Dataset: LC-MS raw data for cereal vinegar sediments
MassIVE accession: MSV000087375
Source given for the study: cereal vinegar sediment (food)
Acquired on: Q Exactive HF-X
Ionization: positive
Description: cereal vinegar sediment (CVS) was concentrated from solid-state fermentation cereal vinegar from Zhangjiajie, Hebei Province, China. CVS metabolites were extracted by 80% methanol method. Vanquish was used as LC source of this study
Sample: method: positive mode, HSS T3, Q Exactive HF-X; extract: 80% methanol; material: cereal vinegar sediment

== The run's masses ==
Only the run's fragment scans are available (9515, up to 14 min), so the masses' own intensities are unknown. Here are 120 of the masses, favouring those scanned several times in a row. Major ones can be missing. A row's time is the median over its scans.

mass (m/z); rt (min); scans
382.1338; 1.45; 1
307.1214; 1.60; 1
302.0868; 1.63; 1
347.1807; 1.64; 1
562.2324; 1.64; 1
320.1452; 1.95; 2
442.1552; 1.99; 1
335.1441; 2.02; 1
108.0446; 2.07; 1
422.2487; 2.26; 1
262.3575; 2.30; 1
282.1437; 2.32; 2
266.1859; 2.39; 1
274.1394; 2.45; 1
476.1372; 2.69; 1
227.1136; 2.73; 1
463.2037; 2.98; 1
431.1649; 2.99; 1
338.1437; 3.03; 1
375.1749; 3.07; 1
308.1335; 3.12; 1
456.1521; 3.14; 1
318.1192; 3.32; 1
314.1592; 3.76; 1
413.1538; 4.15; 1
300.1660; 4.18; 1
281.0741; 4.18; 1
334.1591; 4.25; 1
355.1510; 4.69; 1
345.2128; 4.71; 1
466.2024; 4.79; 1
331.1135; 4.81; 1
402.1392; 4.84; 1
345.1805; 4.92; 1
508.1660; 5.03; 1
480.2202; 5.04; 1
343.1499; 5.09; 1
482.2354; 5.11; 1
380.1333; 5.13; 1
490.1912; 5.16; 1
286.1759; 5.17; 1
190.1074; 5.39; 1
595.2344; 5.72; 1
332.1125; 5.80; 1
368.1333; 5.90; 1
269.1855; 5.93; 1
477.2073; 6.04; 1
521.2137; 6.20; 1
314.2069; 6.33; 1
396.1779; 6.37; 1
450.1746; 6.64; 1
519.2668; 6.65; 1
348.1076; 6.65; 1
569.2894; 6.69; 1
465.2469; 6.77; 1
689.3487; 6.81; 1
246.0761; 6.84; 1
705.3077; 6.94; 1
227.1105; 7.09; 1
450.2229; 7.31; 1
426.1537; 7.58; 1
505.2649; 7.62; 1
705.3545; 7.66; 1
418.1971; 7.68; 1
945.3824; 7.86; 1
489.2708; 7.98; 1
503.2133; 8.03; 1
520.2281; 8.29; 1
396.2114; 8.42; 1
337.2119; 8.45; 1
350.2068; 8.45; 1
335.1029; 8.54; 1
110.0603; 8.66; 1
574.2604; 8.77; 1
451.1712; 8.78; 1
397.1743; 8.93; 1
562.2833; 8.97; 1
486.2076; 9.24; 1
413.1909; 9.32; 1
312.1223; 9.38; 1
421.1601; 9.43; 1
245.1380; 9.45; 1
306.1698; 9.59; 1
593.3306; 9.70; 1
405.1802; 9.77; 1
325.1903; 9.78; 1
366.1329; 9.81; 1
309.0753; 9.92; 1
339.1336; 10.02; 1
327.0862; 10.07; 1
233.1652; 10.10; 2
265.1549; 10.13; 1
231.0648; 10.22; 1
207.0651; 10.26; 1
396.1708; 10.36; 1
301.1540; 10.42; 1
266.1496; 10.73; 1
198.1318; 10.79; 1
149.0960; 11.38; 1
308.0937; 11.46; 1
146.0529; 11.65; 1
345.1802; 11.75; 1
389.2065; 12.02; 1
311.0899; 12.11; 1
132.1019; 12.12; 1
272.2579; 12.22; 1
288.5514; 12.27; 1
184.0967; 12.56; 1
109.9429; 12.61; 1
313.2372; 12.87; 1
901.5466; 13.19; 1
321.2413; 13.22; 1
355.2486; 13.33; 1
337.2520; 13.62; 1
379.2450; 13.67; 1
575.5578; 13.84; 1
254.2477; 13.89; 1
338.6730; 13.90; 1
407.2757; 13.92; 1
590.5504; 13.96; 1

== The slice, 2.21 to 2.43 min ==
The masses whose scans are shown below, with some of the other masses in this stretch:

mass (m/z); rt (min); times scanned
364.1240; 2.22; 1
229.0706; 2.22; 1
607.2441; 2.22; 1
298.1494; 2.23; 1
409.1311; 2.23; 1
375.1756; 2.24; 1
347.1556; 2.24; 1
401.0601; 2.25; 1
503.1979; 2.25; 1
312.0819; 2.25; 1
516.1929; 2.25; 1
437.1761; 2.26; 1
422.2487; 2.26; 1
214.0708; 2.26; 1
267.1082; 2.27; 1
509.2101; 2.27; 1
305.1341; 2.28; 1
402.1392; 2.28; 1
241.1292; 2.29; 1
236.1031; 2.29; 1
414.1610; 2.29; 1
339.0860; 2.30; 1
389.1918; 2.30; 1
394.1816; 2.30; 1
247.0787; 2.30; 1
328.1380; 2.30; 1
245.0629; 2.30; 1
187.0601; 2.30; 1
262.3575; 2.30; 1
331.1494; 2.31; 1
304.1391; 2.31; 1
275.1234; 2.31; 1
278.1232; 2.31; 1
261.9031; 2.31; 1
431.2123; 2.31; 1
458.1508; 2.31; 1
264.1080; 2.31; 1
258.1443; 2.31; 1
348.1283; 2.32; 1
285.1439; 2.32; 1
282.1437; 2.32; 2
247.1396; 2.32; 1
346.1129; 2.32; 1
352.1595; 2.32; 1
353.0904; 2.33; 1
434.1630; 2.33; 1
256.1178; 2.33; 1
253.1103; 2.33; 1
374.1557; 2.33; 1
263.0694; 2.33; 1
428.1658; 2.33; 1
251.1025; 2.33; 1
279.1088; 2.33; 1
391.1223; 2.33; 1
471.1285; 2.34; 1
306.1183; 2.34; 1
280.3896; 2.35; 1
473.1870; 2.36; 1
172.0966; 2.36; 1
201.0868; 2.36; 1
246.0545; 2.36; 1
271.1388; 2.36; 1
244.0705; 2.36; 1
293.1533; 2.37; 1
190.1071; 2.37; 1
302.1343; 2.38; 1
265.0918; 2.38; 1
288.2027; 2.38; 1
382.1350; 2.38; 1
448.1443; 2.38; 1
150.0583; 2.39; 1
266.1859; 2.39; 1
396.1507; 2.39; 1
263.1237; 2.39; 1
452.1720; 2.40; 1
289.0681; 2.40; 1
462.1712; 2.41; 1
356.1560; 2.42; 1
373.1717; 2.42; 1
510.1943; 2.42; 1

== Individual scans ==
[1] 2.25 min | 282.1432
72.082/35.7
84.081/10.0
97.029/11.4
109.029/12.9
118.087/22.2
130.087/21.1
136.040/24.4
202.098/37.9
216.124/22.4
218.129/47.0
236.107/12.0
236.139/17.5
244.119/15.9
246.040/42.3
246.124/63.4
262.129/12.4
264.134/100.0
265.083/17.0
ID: Precursor loses H2O to 264.134, 2 H2O to 246.124, CH2O2 to 236.139, CH2O2 + H2O to 218.129. Small ions: 130.087 C6H12NO2+, 118.087 C5H12NO2+, 97.029 C5H5O2+, 84.081 C5H10N+, 72.082 C4H10N+.

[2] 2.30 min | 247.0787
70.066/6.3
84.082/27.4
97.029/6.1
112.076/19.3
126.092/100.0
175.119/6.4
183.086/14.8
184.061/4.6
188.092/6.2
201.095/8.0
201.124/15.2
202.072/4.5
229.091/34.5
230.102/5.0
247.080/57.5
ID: Small ions: 126.092 C7H12NO+, 97.029 C5H5O2+.

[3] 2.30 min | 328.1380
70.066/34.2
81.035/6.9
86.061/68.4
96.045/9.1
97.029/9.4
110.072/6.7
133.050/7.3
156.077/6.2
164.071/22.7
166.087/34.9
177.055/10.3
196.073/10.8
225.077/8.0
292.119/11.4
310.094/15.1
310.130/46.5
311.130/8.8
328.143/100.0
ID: Precursor loses H2O to 310.130, 2 H2O to 292.119, C6H10O5 to 166.087. Formula candidates: C15H22NO7+ 0.88. The first would be C15H21NO7 as [M+H]+. If C15H22NO7+: fragments: 310.130 C15H20NO6+, 292.119 C15H18NO5+, 225.077 C11H13O5+, 177.055 C10H9O3+, 166.087 C9H12NO2+, 164.071 C9H10NO2+, 133.050 C5H9O4+, 97.029 C5H5O2+, 96.045 C5H6NO+, 86.061 C4H8NO+, 81.035 C5H5O+, 70.066 C4H8N+.

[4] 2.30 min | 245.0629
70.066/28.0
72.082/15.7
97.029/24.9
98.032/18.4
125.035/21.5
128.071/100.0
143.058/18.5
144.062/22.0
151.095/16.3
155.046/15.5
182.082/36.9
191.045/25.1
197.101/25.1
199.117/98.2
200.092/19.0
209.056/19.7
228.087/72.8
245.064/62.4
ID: Not annotated.

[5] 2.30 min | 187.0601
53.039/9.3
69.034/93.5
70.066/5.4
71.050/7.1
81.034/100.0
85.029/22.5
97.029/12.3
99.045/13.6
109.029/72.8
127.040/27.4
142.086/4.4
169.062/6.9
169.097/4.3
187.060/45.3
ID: Composition C8H11O5+; not identified further.
Peaks: m/z 187.060 precursor; m/z 127.040 C6H7O3+ (C2H4O2 lost); m/z 109.029 C6H5O2+ (C2H6O3 lost); m/z 99.045 C5H7O2+ (C3H4O3 lost); m/z 97.029 C5H5O2+ (C3H6O3 lost); m/z 85.029 C4H5O2+; m/z 81.034 C5H5O+; m/z 71.050 C4H7O+; m/z 69.034 C4H5O+; m/z 53.039 C4H5+
Chance of each structure for C8H12O6 [M+H-H2O]+: 0.24 CC(=O)OC1C(O)C2COC(O2)C1O; 0.23 CC(=O)OC1C2OCC(O2)C(O)C1O; 0.53 something else

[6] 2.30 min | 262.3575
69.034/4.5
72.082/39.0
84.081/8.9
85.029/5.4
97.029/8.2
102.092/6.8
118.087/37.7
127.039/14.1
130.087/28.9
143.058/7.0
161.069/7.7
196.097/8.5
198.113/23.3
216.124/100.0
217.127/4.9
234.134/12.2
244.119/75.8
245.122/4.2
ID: Not annotated.

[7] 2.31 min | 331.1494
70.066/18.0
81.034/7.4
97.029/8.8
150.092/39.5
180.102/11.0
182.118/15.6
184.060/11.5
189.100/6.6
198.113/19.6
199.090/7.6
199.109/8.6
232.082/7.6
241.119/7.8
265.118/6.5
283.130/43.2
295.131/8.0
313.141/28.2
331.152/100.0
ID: Tentative composition C14H23N2O7+. This ion alone may not settle the call.
Peaks: m/z 331.152 precursor; m/z 313.141 C14H21N2O6+ (H2O lost); m/z 295.131 C14H19N2O5+ (2 H2O lost); m/z 283.130 C13H19N2O5+ (CH4O2 lost); m/z 241.119 C11H17N2O4+ (C3H6O3 lost); m/z 232.082 C9H14NO6+ (C5H9NO lost); m/z 199.109 C9H15N2O3+; m/z 198.113 C10H16NO3+; m/z 184.060 C8H10NO4+; m/z 182.118 C10H16NO2+; m/z 180.102 C10H14NO2+; m/z 150.092 C9H12NO+; m/z 97.029 C5H5O2+; m/z 81.034 C5H5O+; m/z 70.066 C4H8N+

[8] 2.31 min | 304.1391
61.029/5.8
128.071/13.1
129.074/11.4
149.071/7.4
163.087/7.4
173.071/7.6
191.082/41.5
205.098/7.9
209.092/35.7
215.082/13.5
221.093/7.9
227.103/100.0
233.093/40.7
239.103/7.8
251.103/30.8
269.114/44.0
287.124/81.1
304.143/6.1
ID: Reads as calcium adduct ion (CaC8H25N4O4Na+).

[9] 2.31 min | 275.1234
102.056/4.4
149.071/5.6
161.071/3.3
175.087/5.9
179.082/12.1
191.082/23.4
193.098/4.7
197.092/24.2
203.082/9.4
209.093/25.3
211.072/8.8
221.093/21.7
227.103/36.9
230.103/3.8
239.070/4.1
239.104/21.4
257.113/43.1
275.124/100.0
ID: Likely formula C11H18N2O6 ([M+H]+, ion C11H19N2O6+).
Peaks: m/z 275.124 precursor; m/z 239.104 C11H15N2O4+ (2 H2O lost); m/z 230.103 C10H16NO5+ (CH3NO lost); m/z 227.103 C10H15N2O4+ (CH4O2 lost); m/z 221.093 C11H13N2O3+ (3 H2O lost); m/z 211.072 C9H11N2O4+; m/z 209.093 C10H13N2O3+; m/z 203.082 C11H11N2O2+; m/z 197.092 C9H13N2O3+ (C2H6O3 lost); m/z 193.098 C10H13N2O2+; m/z 191.082 C10H11N2O2+; m/z 179.082 C9H11N2O2+; m/z 175.087 C10H11N2O+; m/z 161.071 C9H9N2O+; m/z 149.071 C8H9N2O+; m/z 102.056 C4H8NO2+

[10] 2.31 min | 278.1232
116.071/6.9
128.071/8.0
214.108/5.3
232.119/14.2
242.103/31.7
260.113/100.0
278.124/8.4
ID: Composition C11H20NO7+; not identified further. Likely class: Carboxylic acids and derivatives.
Peaks: m/z 278.124 precursor; m/z 260.113 C11H18NO6+ (H2O lost); m/z 242.103 C11H16NO5+ (2 H2O lost); m/z 232.119 C10H18NO5+ (CH2O2 lost); m/z 214.108 C10H16NO4+ (CH2O2 + H2O lost); m/z 128.071 C6H10NO2+; m/z 116.071 C5H10NO2+

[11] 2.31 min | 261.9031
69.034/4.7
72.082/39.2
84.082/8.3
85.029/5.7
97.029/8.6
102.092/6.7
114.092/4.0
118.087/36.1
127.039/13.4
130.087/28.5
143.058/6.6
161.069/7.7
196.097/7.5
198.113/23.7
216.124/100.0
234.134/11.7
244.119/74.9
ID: Unknown.

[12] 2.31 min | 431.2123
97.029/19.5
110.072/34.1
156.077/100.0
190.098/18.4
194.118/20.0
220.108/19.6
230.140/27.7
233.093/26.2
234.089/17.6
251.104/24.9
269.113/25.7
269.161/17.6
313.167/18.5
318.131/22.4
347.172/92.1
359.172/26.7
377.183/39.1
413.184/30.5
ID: Likely formula C18H30N4O8 ([M+H]+, ion C18H31N4O8+). Likely class: Carboxylic acids and derivatives.
Peaks: m/z 377.183 C18H25N4O5+ (3 H2O lost); m/z 318.131 C12H20N3O7+; m/z 269.161 C11H25O7+; m/z 251.104 C12H15N2O4+; m/z 234.089 C11H12N3O3+; m/z 233.093 C12H13N2O3+; m/z 230.140 C11H20NO4+; m/z 220.108 C11H14N3O2+; m/z 194.118 C11H16NO2+; m/z 190.098 C10H12N3O+; m/z 156.077 C6H10N3O2+; m/z 110.072 C5H8N3+; m/z 97.029 C5H5O2+
Chance of each structure for C18H30N4O8 [M+H]+: 0.06 CC(C)CC(NCC(=O)C(O)C(O)C(O)CO)C(=O)NC(Cc1cnc[nH]1)C(=O)O (in silico); 0.04 CCC(C)C(NCC(=O)C(O)C(O)C(O)CO)C(=O)NC(Cc1cnc[nH]1)C(=O)O (in silico); 0.90 something else

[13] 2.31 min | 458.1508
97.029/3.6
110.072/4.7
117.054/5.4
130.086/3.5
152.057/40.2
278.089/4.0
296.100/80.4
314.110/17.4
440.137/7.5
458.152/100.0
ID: Precursor loses C6H10O5 to 296.100. Small ions: 110.072 C5H8N3+. Formula candidates: C17H24N5O10+ 0.42.

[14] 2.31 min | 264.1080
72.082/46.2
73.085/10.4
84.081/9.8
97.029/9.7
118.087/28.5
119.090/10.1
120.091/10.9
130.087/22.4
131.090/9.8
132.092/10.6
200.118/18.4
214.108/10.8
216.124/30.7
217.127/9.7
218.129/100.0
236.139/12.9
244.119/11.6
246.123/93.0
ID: Tentative composition C10H18NO7+. A better scan would help confirm this. Some main peaks are unassigned, so the spectrum may be mixed.

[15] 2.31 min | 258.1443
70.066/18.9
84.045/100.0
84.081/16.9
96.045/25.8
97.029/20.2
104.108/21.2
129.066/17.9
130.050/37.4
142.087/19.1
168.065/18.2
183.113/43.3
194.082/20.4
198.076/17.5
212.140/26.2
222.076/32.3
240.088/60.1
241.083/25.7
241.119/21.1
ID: Tentative composition C11H20N3O4+. This ion alone may not settle the call.
Peaks: m/z 241.119 C11H17N2O4+ (NH3 lost); m/z 212.140 C10H18N3O2+ (CH2O2 lost); m/z 198.076 C9H12NO4+ (C2H8N2 lost); m/z 194.082 C10H12NO3+; m/z 183.113 C9H15N2O2+ (C2H5NO2 lost); m/z 168.065 C8H10NO3+ (C3H10N2O lost); m/z 142.087 C7H12NO2+; m/z 130.050 C5H8NO3+; m/z 129.066 C5H9N2O2+; m/z 104.108 C5H14NO+; m/z 97.029 C5H5O2+; m/z 96.045 C5H6NO+; m/z 84.081 C5H10N+; m/z 84.045 C4H6NO+; m/z 70.066 C4H8N+

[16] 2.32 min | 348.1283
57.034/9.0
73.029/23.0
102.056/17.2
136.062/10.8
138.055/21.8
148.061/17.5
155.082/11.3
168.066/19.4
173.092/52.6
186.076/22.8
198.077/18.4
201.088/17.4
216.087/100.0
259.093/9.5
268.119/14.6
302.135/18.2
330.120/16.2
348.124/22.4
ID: Precursor loses H2O to 330.120, C5H8O4 to 216.087, C6H10O5 to 186.076, C6H12O6 to 168.066. Small ions: 173.092 C7H13N2O3+, 168.066 C8H10NO3+, 155.082 C7H11N2O2+, 148.061 C5H10NO4+, 138.055 C7H8NO2+, 136.062 C5H6N5+, 102.056 C4H8NO2+, 73.029 C3H5O2+, 57.034 C3H5O+.

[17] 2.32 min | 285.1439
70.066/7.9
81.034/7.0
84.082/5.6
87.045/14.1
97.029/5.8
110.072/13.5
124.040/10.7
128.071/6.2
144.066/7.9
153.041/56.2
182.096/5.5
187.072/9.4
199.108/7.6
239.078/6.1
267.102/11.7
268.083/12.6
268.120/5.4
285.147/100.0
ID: Small ions: 144.066 C6H10NO3+, 128.071 C6H10NO2+, 124.040 C6H6NO2+, 110.072 C5H8N3+, 97.029 C5H5O2+, 87.045 C4H7O2+, 84.082 C5H10N+, 81.034 C5H5O+, 70.066 C4H8N+. Possible markers: 110.072 (histidine immonium).

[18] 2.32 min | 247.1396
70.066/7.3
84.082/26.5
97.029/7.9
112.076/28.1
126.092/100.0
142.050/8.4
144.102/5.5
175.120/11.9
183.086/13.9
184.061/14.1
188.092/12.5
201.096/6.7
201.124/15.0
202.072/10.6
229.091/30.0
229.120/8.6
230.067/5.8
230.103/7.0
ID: Small ions: 144.102 C7H14NO2+, 142.050 C6H8NO3+, 112.076 C6H10NO+, 84.082 C5H10N+, 70.066 C4H8N+. Possible markers: 84.082 (lysine or pipecolate immonium).

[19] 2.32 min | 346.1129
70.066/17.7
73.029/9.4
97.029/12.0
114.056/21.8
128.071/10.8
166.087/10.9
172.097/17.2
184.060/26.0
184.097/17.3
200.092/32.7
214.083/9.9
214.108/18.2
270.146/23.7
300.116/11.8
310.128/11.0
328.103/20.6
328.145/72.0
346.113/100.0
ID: Precursor loses H2O to 328.103, C6H10O5 to 184.060. Small ions: 172.097 C8H14NO3+, 128.071 C6H10NO2+, 114.056 C5H8NO2+, 97.029 C5H5O2+, 73.029 C3H5O2+, 70.066 C4H8N+. Possible markers: 70.066 (proline immonium).

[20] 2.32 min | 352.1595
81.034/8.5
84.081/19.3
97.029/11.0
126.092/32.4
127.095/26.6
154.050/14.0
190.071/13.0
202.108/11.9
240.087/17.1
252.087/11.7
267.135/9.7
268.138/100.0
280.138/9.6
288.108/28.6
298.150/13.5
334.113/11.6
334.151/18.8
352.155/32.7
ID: Precursor loses H2O to 334.151. Small ions: 154.050 C7H8NO3+, 126.092 C7H12NO+, 97.029 C5H5O2+, 84.081 C5H10N+, 81.034 C5H5O+. Possible markers: 84.081 (lysine or pipecolate immonium).

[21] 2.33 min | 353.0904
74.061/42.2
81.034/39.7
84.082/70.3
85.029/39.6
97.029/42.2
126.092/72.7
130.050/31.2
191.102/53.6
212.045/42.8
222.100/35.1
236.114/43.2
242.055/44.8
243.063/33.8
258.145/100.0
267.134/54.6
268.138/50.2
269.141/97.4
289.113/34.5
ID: Small ions: 130.050 C5H8NO3+, 126.092 C7H12NO+, 97.029 C5H5O2+, 85.029 C4H5O2+, 84.082 C5H10N+, 81.034 C5H5O+, 74.061 C3H8NO+. Possible markers: 84.082 (lysine or pipecolate immonium).

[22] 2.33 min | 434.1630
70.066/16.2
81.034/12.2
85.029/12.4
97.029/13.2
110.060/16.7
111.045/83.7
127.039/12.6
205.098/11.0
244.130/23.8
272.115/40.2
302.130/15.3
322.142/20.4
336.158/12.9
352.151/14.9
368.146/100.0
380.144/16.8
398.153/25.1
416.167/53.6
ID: Small ions: 127.039 C6H7O3+, 111.045 C6H7O2+, 110.060 C6H8NO+, 97.029 C5H5O2+, 85.029 C4H5O2+, 81.034 C5H5O+, 70.066 C4H8N+. Possible markers: 70.066 (proline immonium).

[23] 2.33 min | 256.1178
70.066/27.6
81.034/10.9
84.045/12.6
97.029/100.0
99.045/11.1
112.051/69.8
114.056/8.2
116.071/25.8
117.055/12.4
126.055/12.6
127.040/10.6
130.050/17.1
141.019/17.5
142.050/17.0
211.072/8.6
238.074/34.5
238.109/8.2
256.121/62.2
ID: Composition C12H18NO5+; not identified further.
Peaks: m/z 256.121 precursor; m/z 238.109 C12H16NO4+ (H2O lost); m/z 142.050 C6H8NO3+; m/z 141.019 C6H5O4+; m/z 130.050 C5H8NO3+; m/z 127.040 C6H7O3+; m/z 126.055 C6H8NO2+; m/z 117.055 C5H9O3+; m/z 116.071 C5H10NO2+; m/z 99.045 C5H7O2+; m/z 97.029 C5H5O2+; m/z 84.045 C4H6NO+; m/z 81.034 C5H5O+; m/z 70.066 C4H8N+

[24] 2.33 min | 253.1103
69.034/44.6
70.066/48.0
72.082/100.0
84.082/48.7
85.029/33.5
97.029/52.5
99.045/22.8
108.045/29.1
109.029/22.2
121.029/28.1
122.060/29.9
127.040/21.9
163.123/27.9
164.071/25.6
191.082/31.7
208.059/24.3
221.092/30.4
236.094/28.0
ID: Small ions: 163.123 C10H15N2+, 122.060 C7H8NO+, 108.045 C6H6NO+, 84.082 C5H10N+, 72.082 C4H10N+, 70.066 C4H8N+, 69.034 C4H5O+. Possible markers: 84.082 (lysine or pipecolate immonium), 70.066 (proline immonium).

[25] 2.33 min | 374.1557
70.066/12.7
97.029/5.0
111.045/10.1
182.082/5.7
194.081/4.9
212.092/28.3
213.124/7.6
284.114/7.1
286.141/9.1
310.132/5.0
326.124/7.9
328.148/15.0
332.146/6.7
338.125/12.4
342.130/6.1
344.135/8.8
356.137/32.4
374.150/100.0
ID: Precursor loses C2H2O to 332.146. Small ions: 111.045 C6H7O2+, 97.029 C5H5O2+, 70.066 C4H8N+. Possible markers: 70.066 (proline immonium).

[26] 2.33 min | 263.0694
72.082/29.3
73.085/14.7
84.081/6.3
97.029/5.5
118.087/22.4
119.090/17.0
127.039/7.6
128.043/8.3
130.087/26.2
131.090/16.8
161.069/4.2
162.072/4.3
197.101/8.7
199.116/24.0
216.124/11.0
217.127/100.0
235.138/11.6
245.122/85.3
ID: Small ions: 130.087 C6H12NO2+, 127.039 C6H7O3+, 118.087 C5H12NO2+, 97.029 C5H5O2+, 84.081 C5H10N+, 72.082 C4H10N+.

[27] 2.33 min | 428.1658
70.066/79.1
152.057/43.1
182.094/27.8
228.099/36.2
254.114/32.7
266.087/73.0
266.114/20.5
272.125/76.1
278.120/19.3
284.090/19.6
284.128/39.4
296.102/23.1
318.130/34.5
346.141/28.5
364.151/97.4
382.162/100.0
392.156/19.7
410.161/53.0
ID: Precursor loses CH2O2 to 382.162, CH2O2 + H2O to 364.151, C6H10O5 to 266.114. Small ions: 70.066 C4H8N+. Possible markers: 70.066 (proline immonium).

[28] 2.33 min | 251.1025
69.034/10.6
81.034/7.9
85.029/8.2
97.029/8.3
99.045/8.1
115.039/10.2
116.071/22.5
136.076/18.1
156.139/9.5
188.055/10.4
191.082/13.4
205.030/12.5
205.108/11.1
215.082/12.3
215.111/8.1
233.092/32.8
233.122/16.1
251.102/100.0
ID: Tentative composition C12H15N2O4+.
Peaks: m/z 251.102 precursor; m/z 233.092 C12H13N2O3+ (H2O lost); m/z 215.082 C12H11N2O2+ (2 H2O lost); m/z 191.082 C10H11N2O2+ (C2H4O2 lost); m/z 136.076 C8H10NO+; m/z 116.071 C5H10NO2+; m/z 115.039 C5H7O3+; m/z 99.045 C5H7O2+; m/z 97.029 C5H5O2+; m/z 85.029 C4H5O2+; m/z 81.034 C5H5O+; m/z 69.034 C4H5O+

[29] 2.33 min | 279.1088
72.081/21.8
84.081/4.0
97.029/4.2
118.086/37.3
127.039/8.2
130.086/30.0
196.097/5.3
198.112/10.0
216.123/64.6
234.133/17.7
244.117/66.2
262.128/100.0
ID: Small ions: 118.086 C5H12NO2+, 72.081 C4H10N+.

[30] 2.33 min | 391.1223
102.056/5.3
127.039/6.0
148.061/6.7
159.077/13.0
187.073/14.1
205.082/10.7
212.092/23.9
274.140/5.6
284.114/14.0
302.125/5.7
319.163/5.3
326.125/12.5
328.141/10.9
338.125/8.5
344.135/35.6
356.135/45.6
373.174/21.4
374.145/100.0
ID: Small ions: 159.077 C6H11N2O3+, 127.039 C6H7O3+, 102.056 C4H8NO2+.

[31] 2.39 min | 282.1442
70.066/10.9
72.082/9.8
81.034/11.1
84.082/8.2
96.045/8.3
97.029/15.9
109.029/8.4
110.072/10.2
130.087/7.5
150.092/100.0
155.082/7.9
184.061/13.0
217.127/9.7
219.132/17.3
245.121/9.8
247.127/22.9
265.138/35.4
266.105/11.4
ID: Small ions: 150.092 C9H12NO+, 130.087 C6H12NO2+, 110.072 C5H8N3+, 109.029 C6H5O2+, 97.029 C5H5O2+, 96.045 C5H6NO+, 84.082 C5H10N+, 81.034 C5H5O+, 72.082 C4H10N+, 70.066 C4H8N+.

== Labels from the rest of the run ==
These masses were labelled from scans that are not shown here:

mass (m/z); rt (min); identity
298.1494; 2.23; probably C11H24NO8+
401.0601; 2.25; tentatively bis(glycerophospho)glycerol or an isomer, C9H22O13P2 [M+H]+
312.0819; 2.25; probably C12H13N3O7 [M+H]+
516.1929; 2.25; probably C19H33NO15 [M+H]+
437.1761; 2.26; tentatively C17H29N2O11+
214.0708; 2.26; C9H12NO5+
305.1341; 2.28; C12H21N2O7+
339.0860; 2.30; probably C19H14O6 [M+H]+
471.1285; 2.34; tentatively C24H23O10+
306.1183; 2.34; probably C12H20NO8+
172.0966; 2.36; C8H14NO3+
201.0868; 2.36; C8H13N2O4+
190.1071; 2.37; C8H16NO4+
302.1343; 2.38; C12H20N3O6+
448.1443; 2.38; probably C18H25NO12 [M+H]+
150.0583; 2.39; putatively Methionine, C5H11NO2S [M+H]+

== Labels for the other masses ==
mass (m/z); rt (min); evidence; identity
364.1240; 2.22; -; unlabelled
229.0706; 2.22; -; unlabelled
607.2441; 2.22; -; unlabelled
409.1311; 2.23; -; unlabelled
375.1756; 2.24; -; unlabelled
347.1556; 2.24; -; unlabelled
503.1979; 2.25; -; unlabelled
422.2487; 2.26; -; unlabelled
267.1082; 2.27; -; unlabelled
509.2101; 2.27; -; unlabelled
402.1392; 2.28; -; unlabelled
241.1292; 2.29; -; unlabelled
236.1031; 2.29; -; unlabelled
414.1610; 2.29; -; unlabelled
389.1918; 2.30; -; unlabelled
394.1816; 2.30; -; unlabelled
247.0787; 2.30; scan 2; unlabelled
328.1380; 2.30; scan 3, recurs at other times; unlabelled (perhaps background, or a peak's tail)
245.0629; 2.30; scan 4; unlabelled
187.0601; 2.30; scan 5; C8H11O5+
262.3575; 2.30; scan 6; unlabelled
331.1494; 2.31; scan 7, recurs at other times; tentatively C14H23N2O7+ (perhaps background, or a peak's tail)
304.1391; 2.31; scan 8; probably a calcium adduct ion
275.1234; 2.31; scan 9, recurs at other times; probably C11H18N2O6 [M+H]+ (perhaps background, or a peak's tail)
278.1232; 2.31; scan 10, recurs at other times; C11H20NO7+ (perhaps background, or a peak's tail)
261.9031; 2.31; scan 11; unlabelled
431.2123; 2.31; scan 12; probably C18H30N4O8 [M+H]+
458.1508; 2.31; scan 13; unlabelled
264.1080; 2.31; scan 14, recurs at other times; tentatively C10H18NO7+ (the spectrum may be mixed) (perhaps background, or a peak's tail)
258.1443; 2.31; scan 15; tentatively C11H20N3O4+
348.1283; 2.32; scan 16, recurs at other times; unlabelled (perhaps background, or a peak's tail)
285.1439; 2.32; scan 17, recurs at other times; unlabelled (perhaps background, or a peak's tail)
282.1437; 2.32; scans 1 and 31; unlabelled
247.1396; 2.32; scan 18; unlabelled
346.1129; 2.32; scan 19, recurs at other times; unlabelled (perhaps background, or a peak's tail)
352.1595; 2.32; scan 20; unlabelled
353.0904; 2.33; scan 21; unlabelled
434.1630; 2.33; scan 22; unlabelled
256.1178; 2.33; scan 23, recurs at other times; C12H18NO5+ (perhaps background, or a peak's tail)
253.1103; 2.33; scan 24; unlabelled
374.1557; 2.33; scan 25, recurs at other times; unlabelled (perhaps background, or a peak's tail)
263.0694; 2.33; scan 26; unlabelled
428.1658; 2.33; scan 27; unlabelled
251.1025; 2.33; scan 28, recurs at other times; tentatively C12H15N2O4+ (perhaps background, or a peak's tail)
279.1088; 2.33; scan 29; unlabelled
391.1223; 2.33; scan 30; unlabelled
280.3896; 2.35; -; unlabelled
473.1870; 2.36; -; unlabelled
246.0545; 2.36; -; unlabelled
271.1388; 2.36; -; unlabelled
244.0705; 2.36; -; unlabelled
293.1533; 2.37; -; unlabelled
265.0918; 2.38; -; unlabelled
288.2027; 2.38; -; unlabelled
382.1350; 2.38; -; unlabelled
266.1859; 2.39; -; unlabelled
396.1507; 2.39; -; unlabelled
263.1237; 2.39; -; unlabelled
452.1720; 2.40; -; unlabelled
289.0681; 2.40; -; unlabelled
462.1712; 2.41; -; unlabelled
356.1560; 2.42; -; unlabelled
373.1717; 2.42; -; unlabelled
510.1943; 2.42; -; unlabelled